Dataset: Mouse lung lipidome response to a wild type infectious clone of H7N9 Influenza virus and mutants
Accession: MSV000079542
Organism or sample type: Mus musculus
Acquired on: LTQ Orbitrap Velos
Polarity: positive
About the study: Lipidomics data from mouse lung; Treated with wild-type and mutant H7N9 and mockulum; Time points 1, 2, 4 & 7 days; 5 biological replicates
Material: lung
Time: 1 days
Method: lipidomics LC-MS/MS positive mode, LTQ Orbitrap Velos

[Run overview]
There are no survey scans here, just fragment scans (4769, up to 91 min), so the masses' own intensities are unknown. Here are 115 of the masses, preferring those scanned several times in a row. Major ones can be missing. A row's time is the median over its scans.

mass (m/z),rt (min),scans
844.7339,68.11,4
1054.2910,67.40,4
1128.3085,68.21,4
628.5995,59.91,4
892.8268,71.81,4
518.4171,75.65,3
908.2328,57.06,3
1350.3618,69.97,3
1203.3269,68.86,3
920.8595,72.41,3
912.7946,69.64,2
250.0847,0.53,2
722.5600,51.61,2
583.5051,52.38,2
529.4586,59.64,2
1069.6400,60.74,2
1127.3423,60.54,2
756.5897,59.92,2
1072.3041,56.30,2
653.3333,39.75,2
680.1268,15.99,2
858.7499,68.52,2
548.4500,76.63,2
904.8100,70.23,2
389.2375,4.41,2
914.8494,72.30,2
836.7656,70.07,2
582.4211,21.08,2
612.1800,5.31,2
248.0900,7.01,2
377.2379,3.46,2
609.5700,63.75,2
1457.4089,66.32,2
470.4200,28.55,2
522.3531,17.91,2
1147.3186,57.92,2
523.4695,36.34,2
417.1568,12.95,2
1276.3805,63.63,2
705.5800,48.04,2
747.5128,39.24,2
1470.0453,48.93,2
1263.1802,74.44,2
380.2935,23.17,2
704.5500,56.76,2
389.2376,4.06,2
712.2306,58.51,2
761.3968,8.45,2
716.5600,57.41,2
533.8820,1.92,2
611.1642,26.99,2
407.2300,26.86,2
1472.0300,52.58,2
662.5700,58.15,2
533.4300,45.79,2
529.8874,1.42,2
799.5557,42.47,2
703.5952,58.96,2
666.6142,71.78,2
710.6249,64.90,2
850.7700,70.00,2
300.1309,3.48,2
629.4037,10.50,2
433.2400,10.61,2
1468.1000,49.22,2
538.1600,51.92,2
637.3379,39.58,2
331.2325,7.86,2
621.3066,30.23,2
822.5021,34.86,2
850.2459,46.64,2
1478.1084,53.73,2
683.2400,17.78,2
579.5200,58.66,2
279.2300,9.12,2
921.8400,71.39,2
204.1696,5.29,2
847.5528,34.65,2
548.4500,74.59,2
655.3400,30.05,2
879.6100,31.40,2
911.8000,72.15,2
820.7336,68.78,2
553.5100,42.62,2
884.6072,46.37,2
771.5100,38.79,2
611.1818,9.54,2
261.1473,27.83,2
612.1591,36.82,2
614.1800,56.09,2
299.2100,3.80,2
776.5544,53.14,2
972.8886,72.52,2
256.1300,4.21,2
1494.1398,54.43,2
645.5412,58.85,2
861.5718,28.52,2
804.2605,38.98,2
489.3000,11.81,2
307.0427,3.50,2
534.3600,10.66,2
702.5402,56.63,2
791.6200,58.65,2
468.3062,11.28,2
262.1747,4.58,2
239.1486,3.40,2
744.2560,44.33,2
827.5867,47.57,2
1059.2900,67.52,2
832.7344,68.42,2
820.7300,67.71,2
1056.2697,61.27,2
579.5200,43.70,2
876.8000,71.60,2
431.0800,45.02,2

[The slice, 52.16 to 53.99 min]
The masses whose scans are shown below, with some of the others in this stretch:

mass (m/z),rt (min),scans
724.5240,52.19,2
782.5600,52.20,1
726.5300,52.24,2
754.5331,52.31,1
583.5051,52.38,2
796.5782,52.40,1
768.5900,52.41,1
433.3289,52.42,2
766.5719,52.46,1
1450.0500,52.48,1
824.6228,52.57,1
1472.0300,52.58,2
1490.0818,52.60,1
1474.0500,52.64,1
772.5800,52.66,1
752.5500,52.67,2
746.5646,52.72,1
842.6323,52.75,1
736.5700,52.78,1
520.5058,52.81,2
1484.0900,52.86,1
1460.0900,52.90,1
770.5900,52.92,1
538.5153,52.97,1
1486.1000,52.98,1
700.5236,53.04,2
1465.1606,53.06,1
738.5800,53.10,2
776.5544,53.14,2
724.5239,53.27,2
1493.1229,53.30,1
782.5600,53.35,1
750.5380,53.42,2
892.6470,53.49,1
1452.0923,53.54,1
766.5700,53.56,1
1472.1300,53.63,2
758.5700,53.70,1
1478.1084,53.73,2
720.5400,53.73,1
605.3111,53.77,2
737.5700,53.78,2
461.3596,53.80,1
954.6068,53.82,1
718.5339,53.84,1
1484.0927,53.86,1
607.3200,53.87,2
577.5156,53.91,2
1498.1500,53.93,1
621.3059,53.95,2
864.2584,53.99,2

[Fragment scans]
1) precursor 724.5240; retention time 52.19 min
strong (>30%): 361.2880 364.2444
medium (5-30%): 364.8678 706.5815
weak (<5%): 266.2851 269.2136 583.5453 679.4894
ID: Ion formula C41H75NO7P+; adduct and structure open. This scan alone may not settle the call.

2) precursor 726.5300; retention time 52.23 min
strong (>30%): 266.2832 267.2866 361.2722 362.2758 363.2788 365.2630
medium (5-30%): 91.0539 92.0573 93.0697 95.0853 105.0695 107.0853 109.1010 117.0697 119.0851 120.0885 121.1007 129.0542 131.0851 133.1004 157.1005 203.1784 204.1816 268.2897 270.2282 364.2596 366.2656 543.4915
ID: Ion formula C41H75NO7P+; adduct and structure open. Likely class: Glycerophospholipids. The selected precursor is its M+2 isotope peak.

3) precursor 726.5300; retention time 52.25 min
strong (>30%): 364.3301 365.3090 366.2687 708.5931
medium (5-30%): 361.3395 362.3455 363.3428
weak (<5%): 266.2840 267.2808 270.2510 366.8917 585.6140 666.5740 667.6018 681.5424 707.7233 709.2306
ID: Best ion formula, uncertain: C41H75NO7P+. The selected precursor is its M+2 isotope peak.

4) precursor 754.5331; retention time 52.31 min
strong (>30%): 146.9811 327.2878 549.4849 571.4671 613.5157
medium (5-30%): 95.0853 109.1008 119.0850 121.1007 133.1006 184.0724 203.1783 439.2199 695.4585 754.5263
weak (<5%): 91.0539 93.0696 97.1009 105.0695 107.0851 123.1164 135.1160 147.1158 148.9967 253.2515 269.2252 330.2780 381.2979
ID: Ion formula C42H77NO8P+; adduct and structure open. Likely class: Glycerophospholipids.
Peak assignments: 91.0539 C7H7+; 95.0853 C7H11+; 109.1008 C8H13+; 119.0850 C9H11+; 121.1007 C9H13+; 123.1164 C9H15+; 133.1006 C10H13+; 184.0724 C5H15NO4P+; 203.1783 C15H23+; 253.2515 C17H33O+; 327.2878 C20H39O3+; 330.2780 C22H36NO+; 381.2979 C23H41O4+; 549.4849 C35H65O4+; 571.4671 C37H63O4+; 613.5157 C40H69O4+; 695.4585 C39H68O8P+ (C3H9N lost); 754.5263 C42H77NO8P+ (precursor)

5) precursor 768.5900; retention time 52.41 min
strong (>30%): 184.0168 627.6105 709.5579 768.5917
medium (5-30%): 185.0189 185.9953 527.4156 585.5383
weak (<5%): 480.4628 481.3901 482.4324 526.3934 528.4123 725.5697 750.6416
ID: Best ion formula, uncertain: C44H83NO7P+. This scan alone may not settle the call.

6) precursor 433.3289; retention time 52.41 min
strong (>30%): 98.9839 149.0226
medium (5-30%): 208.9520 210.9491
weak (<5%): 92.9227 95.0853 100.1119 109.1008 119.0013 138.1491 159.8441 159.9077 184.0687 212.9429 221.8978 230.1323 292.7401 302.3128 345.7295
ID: Best ion formula, uncertain: C27H45O4+. Some main peaks are unassigned, so the spectrum may be mixed.

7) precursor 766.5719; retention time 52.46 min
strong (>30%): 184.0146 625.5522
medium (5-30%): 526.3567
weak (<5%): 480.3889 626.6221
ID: Best ion formula, uncertain: C44H81NO7P+. Likely class: Glycerophospholipids. This scan alone may not settle the call.
Peak assignments: 184.0146 C7H7NO3P+; 625.5522 C42H73O3+

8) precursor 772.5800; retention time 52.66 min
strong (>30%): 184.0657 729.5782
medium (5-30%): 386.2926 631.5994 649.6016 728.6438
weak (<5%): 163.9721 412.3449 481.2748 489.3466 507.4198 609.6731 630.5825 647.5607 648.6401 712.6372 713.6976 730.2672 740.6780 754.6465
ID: Best ion formula, uncertain: C43H83NO8P+. Likely class: Glycerophospholipids.
Peak assignments: 631.5994 C42H79O3+; 729.5782 C42H82O7P+ (HNCO lost)

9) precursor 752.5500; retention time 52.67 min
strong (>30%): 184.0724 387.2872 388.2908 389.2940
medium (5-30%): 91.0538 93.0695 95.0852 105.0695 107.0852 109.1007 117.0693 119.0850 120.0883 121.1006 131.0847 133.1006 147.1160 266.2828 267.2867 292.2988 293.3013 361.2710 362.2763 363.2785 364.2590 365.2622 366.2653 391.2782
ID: Small ions: 147.1160 C11H15+, 133.1006 C10H13+, 131.0847 C10H11+, 121.1006 C9H13+, 119.0850 C9H11+, 117.0693 C9H9+, 109.1007 C8H13+, 107.0852 C8H11+, 105.0695 C8H9+, 95.0852 C7H11+, 93.0695 C7H9+, 91.0538 C7H7+. Commonly read as 91.0538 (benzyl or tropylium), though other structures fit.

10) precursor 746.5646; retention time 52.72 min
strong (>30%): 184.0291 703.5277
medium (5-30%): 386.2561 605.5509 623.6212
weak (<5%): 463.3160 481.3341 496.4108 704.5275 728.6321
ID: Best ion formula, uncertain: C41H81NO8P+. Likely class: Glycerophospholipids.
Peak assignments: 605.5509 C39H73O4+; 703.5277 C39H76O8P+ (C2H5N lost)

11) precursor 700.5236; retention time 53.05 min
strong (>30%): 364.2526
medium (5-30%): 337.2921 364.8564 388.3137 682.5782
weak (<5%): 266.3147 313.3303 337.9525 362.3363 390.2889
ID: Ion formula C39H75NO7P+; adduct and structure open. Likely class: Glycerophospholipids. This scan alone may not settle the call.

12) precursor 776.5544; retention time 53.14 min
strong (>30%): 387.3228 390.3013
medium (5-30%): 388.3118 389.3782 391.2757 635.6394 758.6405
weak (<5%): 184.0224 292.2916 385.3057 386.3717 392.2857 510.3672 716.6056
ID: Ion formula C45H79NO7P+; adduct and structure open. Likely class: Glycerophospholipids. This scan alone may not settle the call.
Peak assignments: 387.3228 C26H43O2+; 389.3782 C27H49O+

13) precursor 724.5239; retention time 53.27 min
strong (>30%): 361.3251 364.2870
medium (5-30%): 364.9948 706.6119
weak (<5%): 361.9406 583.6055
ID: Ion formula C41H75NO7P+; adduct and structure open. Likely class: Glycerophospholipids. This scan alone may not settle the call.

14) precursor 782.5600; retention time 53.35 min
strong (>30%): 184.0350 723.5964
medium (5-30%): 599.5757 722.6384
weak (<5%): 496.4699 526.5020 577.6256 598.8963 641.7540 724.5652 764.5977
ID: Best ion formula, uncertain: C42H82NNaO8P+. This scan alone may not settle the call.

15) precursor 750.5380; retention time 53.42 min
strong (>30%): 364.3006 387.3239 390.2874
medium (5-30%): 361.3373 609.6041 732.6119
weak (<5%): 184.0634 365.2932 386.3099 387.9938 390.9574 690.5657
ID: Best ion formula, uncertain: C43H77NO7P+. This scan alone may not settle the call.
Peak assignments: 387.3239 C26H43O2+

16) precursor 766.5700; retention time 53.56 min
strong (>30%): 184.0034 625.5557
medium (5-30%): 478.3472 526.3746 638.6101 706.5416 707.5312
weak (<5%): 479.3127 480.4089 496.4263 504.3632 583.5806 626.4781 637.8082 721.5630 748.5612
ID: Best ion formula, uncertain: C44H81NO7P+.
Peak assignments: 625.5557 C42H73O3+; 707.5312 C42H76O6P+ (C2H5NO lost)

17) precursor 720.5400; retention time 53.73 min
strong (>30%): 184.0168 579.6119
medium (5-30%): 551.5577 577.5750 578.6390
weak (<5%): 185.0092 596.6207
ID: Best ion formula, uncertain: C39H77NO8P+. The selected precursor is its M+2 isotope peak.

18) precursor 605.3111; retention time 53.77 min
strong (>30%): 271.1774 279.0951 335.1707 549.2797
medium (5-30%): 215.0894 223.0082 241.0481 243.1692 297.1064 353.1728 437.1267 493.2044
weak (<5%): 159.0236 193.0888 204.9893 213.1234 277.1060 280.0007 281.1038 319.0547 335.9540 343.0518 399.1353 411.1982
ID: Ion formula C33H51O6P2+; adduct and structure open. This scan alone may not settle the call.

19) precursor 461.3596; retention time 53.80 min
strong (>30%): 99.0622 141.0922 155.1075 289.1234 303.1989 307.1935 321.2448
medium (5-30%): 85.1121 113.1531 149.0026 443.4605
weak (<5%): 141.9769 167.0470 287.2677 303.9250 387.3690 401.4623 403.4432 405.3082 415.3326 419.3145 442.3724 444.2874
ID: Ion formula C29H49O4+; adduct and structure open. This scan alone may not settle the call. Some main peaks are unassigned, so the spectrum may be mixed.

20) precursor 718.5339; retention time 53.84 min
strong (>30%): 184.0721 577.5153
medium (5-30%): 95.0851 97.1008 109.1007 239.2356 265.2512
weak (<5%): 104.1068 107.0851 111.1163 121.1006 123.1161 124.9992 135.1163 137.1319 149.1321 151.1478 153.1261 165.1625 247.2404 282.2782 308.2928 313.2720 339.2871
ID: Ion formula C39H77NO8P+; adduct and structure open. Likely class: Glycerophospholipids.
Peak assignments: 95.0851 C7H11+; 97.1008 C7H13+; 109.1007 C8H13+; 121.1006 C9H13+; 123.1161 C9H15+; 135.1163 C10H15+; 184.0721 C5H15NO4P+; 239.2356 C16H31O+; 265.2512 C18H33O+; 308.2928 C20H38NO+; 313.2720 C19H37O3+; 577.5153 C37H69O4+

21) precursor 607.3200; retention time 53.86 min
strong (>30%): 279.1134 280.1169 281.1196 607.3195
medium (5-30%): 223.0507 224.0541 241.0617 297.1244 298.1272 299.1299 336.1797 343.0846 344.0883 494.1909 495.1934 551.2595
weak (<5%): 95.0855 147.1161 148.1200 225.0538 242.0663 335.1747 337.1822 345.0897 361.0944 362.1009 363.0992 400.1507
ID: Best ion formula, uncertain: C33H51O6P2+. The selected precursor is its M+2 isotope peak.

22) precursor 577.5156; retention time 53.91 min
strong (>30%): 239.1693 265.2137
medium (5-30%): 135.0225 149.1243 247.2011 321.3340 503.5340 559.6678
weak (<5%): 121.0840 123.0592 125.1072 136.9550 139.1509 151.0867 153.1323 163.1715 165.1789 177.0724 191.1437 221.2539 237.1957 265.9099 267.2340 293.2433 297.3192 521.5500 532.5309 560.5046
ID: Ion formula C37H69O4+; adduct and structure open. This scan alone may not settle the call.

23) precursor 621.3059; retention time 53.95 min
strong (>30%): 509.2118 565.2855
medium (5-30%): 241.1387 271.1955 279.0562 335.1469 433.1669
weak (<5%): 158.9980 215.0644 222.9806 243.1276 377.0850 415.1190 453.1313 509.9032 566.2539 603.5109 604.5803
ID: Ion formula C33H51O7P2+; adduct and structure open. This scan alone may not settle the call.

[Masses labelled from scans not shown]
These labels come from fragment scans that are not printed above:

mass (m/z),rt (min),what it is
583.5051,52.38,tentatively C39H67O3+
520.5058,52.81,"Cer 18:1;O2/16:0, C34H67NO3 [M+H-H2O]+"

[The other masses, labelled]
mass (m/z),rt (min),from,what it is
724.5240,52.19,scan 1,probably C41H75NO7P+
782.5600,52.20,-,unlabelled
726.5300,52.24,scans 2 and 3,perhaps an isotope peak of C41H75NO7P+
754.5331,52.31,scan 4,C42H77NO8P+
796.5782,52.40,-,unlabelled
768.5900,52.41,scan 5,tentatively C44H83NO7P+
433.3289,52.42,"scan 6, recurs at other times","tentatively C27H45O4+ (the spectrum may be mixed) (perhaps background, or a peak's tail)"
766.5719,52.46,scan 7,tentatively C44H81NO7P+
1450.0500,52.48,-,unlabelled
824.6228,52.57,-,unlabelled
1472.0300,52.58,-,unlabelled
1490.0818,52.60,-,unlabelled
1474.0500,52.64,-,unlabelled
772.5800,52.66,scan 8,tentatively C43H83NO8P+
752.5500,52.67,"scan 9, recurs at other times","unlabelled (perhaps background, or a peak's tail)"
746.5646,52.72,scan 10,tentatively C41H81NO8P+
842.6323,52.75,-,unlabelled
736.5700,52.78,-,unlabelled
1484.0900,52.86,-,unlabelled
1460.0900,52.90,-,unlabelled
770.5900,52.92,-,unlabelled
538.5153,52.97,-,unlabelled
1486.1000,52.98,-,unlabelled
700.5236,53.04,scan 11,probably C39H75NO7P+
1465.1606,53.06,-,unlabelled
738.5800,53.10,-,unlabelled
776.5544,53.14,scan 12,probably C45H79NO7P+
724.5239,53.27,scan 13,probably C41H75NO7P+
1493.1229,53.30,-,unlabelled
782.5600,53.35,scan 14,tentatively C42H82NNaO8P+
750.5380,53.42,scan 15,tentatively C43H77NO7P+
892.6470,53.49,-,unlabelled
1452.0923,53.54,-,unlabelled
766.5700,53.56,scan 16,tentatively C44H81NO7P+
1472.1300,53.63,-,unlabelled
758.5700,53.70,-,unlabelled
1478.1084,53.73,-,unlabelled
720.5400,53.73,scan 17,perhaps an isotope peak of C39H77NO8P+
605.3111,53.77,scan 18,probably C33H51O6P2+
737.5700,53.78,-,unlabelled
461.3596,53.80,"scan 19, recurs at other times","probably C29H49O4+ (the spectrum may be mixed) (perhaps background, or a peak's tail)"
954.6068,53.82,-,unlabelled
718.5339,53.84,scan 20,C39H77NO8P+
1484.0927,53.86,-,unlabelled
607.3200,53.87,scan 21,perhaps an isotope peak of C33H51O6P2+
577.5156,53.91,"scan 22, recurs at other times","probably C37H69O4+ (perhaps background, or a peak's tail)"
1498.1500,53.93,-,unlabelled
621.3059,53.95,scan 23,probably C33H51O7P2+
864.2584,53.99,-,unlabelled